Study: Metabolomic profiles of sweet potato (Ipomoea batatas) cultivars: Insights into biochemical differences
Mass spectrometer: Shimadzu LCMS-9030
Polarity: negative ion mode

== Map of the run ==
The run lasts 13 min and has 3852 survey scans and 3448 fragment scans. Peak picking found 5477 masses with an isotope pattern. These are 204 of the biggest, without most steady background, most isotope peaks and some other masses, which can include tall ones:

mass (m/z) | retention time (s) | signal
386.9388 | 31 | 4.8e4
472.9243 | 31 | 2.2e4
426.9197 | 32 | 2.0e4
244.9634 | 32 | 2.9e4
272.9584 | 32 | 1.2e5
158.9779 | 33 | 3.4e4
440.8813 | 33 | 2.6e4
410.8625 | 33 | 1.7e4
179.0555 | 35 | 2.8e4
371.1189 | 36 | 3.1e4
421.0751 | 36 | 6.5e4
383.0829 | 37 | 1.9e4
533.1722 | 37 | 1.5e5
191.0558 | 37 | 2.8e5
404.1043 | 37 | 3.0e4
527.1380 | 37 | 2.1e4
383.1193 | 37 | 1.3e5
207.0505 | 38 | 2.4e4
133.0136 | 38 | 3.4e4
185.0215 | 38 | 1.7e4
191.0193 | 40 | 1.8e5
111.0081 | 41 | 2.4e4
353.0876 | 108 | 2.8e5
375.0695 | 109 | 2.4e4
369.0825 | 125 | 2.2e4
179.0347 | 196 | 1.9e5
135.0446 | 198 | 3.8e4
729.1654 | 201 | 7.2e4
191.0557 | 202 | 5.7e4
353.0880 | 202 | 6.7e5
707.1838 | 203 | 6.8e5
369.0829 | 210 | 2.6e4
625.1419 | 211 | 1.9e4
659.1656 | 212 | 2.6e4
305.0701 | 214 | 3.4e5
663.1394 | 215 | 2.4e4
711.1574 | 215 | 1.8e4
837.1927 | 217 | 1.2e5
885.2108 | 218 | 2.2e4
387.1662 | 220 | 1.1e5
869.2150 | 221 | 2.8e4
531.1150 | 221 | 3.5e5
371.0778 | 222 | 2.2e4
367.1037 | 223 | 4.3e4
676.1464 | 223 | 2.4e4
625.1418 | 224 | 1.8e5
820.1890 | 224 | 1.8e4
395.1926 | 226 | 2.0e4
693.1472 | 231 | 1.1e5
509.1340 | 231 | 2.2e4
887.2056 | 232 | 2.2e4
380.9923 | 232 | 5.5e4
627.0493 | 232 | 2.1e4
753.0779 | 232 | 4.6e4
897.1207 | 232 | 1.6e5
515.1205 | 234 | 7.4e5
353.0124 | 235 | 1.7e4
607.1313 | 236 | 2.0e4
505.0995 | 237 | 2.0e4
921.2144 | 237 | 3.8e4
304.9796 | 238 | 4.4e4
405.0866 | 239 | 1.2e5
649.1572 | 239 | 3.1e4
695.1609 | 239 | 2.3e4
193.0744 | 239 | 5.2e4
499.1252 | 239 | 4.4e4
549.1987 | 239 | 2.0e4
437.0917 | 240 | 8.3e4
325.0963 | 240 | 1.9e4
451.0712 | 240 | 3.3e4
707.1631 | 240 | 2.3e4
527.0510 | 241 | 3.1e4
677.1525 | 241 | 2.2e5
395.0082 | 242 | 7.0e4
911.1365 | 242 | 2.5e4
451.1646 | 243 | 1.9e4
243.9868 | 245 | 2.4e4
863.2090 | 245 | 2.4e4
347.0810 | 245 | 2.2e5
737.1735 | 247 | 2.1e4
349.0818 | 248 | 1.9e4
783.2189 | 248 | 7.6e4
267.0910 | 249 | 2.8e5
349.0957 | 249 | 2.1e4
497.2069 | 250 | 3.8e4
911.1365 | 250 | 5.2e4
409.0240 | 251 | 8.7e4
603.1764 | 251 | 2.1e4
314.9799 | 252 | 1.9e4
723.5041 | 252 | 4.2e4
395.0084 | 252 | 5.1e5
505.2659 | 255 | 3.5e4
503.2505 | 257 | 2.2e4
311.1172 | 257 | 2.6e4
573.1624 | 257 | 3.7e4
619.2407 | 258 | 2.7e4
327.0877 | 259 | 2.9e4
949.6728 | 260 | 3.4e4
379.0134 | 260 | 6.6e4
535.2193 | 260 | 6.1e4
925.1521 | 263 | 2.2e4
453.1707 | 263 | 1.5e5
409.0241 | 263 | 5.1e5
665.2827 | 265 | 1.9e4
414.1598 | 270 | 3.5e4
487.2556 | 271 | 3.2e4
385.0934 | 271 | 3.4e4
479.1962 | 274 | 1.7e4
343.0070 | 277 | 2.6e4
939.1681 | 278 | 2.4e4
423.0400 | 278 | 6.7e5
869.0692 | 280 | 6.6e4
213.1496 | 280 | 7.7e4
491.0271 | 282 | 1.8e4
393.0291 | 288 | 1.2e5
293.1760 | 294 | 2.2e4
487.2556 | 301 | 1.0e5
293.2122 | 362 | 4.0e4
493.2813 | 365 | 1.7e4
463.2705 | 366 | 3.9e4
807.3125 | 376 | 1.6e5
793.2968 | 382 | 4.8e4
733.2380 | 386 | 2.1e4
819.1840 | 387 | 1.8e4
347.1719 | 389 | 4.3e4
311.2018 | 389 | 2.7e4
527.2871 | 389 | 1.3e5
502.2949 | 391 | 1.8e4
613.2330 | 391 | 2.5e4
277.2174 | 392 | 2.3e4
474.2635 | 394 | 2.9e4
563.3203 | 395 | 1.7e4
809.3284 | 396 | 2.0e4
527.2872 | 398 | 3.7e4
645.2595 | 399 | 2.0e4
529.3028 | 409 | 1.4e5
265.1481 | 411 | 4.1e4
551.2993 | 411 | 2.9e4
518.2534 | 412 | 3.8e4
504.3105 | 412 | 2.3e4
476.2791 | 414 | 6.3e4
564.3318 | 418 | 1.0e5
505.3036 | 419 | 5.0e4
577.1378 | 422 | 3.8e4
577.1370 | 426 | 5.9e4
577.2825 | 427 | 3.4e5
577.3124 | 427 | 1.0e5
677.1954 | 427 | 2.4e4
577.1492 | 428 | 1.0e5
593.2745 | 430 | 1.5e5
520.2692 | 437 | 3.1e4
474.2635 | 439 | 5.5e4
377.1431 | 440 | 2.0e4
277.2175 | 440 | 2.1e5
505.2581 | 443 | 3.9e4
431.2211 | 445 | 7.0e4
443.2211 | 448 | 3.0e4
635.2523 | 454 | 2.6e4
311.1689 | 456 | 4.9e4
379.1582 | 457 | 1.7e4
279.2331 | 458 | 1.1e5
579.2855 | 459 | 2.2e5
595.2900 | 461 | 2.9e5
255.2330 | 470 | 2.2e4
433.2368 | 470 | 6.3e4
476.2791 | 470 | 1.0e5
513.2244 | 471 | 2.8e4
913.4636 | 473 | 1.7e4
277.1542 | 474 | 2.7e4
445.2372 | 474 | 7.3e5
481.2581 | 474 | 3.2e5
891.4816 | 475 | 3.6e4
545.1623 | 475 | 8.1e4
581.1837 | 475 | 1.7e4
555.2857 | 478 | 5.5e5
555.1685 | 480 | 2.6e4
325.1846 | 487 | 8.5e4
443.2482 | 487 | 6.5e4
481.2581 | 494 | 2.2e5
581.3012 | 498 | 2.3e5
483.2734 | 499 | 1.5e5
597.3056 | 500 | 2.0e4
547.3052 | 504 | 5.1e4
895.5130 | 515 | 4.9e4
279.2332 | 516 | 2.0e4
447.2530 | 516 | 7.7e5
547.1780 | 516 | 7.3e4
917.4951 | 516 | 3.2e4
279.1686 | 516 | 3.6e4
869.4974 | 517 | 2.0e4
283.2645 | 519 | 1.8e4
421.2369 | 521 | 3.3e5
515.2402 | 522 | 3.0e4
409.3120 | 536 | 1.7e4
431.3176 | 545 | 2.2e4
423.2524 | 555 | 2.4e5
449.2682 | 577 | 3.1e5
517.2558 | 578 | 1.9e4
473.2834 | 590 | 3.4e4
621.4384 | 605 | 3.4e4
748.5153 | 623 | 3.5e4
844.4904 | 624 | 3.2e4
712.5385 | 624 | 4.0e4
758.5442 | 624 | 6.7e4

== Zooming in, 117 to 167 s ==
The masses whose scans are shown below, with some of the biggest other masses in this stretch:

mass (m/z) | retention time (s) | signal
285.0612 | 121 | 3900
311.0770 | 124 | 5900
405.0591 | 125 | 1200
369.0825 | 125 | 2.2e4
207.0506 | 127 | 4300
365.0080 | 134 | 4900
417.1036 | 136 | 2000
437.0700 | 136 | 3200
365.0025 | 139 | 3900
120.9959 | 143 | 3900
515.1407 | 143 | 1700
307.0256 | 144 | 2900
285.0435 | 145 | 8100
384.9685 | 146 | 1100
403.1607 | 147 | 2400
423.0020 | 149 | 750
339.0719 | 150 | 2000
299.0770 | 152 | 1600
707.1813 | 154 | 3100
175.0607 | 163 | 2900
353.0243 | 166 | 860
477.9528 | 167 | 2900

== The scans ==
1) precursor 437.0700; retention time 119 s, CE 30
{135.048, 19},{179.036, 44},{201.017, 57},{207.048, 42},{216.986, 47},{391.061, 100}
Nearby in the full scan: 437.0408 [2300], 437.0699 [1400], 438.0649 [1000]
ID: The ion is C17H18NaO12-. This ion alone may not settle the call. The spectrum may be mixed.

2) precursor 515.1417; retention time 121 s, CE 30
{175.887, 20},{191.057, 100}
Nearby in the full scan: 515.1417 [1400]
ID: The ion is C22H27O14-. This scan alone may not settle the call.

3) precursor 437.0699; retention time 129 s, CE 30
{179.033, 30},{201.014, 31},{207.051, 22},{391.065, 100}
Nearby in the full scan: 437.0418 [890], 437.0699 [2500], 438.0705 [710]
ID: Tentative composition C17H18NaO12-. This ion alone may not settle the call.
Peaks: 179.033 = C7H8NaO4- | 207.051 = C7H11O7- | 391.065 = C16H16NaO10- (CH2O2 lost)

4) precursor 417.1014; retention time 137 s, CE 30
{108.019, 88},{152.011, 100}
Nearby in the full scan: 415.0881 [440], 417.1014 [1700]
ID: [M-H]- of C17H22O12; a weak lead is O=C(O)c1cc(OC2OCC(O)C(O)C2OC2OCC(O)(CO)C2O)ccc1O or something close to it. Class: Organooxygen compounds.
Peaks: 152.011 = C7H4O4-•
Possible structures for C17H22O12 [M-H]- (probability): O=C(O)c1cc(OC2OCC(O)C(O)C2OC2OCC(O)(CO)C2O)ccc1O 0.30 | none of these 0.70

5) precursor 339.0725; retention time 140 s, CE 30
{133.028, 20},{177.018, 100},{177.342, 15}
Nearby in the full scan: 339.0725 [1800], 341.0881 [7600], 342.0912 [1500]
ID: The ion is C15H15O9-. This scan alone may not settle the call.

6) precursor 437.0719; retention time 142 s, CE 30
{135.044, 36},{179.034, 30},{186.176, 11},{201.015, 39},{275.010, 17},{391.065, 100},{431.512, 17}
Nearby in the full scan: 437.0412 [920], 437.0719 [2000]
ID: Losses from the precursor: CH2O2 to 391.065. Ranked ion formulas (unconfirmed): C13H18N4O11P-, score 0.17.

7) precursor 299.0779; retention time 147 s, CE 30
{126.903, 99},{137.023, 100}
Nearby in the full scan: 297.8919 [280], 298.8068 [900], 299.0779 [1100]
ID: Tentative composition C13H15O8-. This scan alone may not settle the call.

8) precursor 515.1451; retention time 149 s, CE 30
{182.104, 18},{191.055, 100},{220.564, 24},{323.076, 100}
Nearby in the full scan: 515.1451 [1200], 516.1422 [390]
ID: C22H27O14-; most likely C22H28O14 as [M-H]-. No structure assigned.
Peaks: 191.055 = C7H11O6- | 323.076 = C15H15O8-

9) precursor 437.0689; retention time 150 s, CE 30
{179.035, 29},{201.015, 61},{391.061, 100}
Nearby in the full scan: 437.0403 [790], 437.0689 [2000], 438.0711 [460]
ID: Tentative composition C17H18NaO12-. This ion alone may not settle the call.
Peaks: 179.035 = C9H7O4- | 391.061 = C16H16NaO10- (CH2O2 lost)

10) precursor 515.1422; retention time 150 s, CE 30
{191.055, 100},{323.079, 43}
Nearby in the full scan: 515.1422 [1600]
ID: The ion is C22H27O14-.
Peaks: 191.055 = C7H11O6-

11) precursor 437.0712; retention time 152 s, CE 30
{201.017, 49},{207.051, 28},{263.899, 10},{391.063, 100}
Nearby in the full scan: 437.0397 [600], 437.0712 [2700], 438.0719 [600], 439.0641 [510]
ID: Tentative composition C17H18NaO12-. This ion alone may not settle the call.
Peaks: 201.017 = C9H6NaO4- | 207.051 = C7H11O7- | 391.063 = C16H16NaO10- (CH2O2 lost)

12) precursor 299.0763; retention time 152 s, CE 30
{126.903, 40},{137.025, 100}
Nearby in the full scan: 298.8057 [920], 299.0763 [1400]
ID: C13H15O8-; most likely C13H16O8 as [M-H]-. No structure assigned. This scan alone may not settle the call.
Peaks: 137.025 = C7H5O3-

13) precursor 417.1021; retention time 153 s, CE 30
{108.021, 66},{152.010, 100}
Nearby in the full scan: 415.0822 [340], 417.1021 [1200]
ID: Tentative composition C17H21O12-. This scan alone may not settle the call.

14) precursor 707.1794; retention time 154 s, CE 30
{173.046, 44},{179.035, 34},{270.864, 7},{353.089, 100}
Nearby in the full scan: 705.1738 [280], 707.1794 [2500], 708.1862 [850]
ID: The ion is C32H35O18-.
Peaks: 173.046 = C7H9O5- | 179.035 = C9H7O4- | 353.089 = C16H17O9-

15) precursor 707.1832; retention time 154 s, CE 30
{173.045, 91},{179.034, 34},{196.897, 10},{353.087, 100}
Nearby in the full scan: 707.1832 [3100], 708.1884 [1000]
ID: The ion is C32H35O18-.
Peaks: 173.045 = C7H9O5- | 179.034 = C9H7O4- | 353.087 = C16H17O9-

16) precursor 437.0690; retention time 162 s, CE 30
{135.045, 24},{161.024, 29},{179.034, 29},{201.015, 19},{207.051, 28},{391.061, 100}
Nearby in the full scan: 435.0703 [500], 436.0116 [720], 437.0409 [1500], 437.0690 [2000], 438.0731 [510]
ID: Losses from the precursor: CH2O2 to 391.061. Ranked ion formulas (unconfirmed): C14H17N2O14-, score 0.80; C18H17N2O9S-, score 0.10. Under C14H17N2O14-: assigned ions: 391.061 C13H15N2O12-, 207.051 C7H11O7-, 201.015 C6H5N2O6-, 179.034 C9H7O4-, 161.024 C9H5O3-, 135.045 C8H7O2-.

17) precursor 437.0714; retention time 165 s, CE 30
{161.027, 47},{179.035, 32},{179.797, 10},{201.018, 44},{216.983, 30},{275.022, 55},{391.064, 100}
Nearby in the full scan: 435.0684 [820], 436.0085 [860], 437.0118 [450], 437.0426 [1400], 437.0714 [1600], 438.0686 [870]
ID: Tentative composition C17H18NaO12-. This ion alone may not settle the call. The spectrum may be mixed.
Peaks: 179.035 = C9H7O4- | 201.018 = C9H6NaO4- | 391.064 = C16H16NaO10- (CH2O2 lost)

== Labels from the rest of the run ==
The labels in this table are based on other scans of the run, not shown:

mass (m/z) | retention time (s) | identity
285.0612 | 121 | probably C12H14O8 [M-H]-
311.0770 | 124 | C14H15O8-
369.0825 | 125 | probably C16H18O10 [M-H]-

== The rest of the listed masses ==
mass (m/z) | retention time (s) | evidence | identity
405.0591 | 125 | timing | probably [M+Cl]- of the molecule that gives 369.0825 (C16H18O10)
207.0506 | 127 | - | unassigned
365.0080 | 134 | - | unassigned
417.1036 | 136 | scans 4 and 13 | tentatively O=C(O)c1cc(OC2OCC(O)C(O)C2OC2OCC(O)(CO)C2O)ccc1O or an isomer, C17H22O12 [M-H]-
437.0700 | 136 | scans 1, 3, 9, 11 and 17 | probably C17H18NaO12- (the spectrum may be mixed)
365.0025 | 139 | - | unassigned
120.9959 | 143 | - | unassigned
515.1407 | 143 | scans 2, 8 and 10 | probably C22H28O14 [M-H]-
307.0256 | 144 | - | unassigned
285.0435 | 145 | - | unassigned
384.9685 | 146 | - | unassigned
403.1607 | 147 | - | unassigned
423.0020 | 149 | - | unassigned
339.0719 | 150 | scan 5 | probably C15H15O9-
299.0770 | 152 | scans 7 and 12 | probably C13H16O8 [M-H]-
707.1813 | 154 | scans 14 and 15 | C32H35O18-
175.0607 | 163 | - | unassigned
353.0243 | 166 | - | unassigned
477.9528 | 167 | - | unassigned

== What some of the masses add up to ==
- At 125 s, 2 masses probably come from one molecule, C16H18O10: 369.0825 [M-H]- and 405.0591 [M+Cl]-.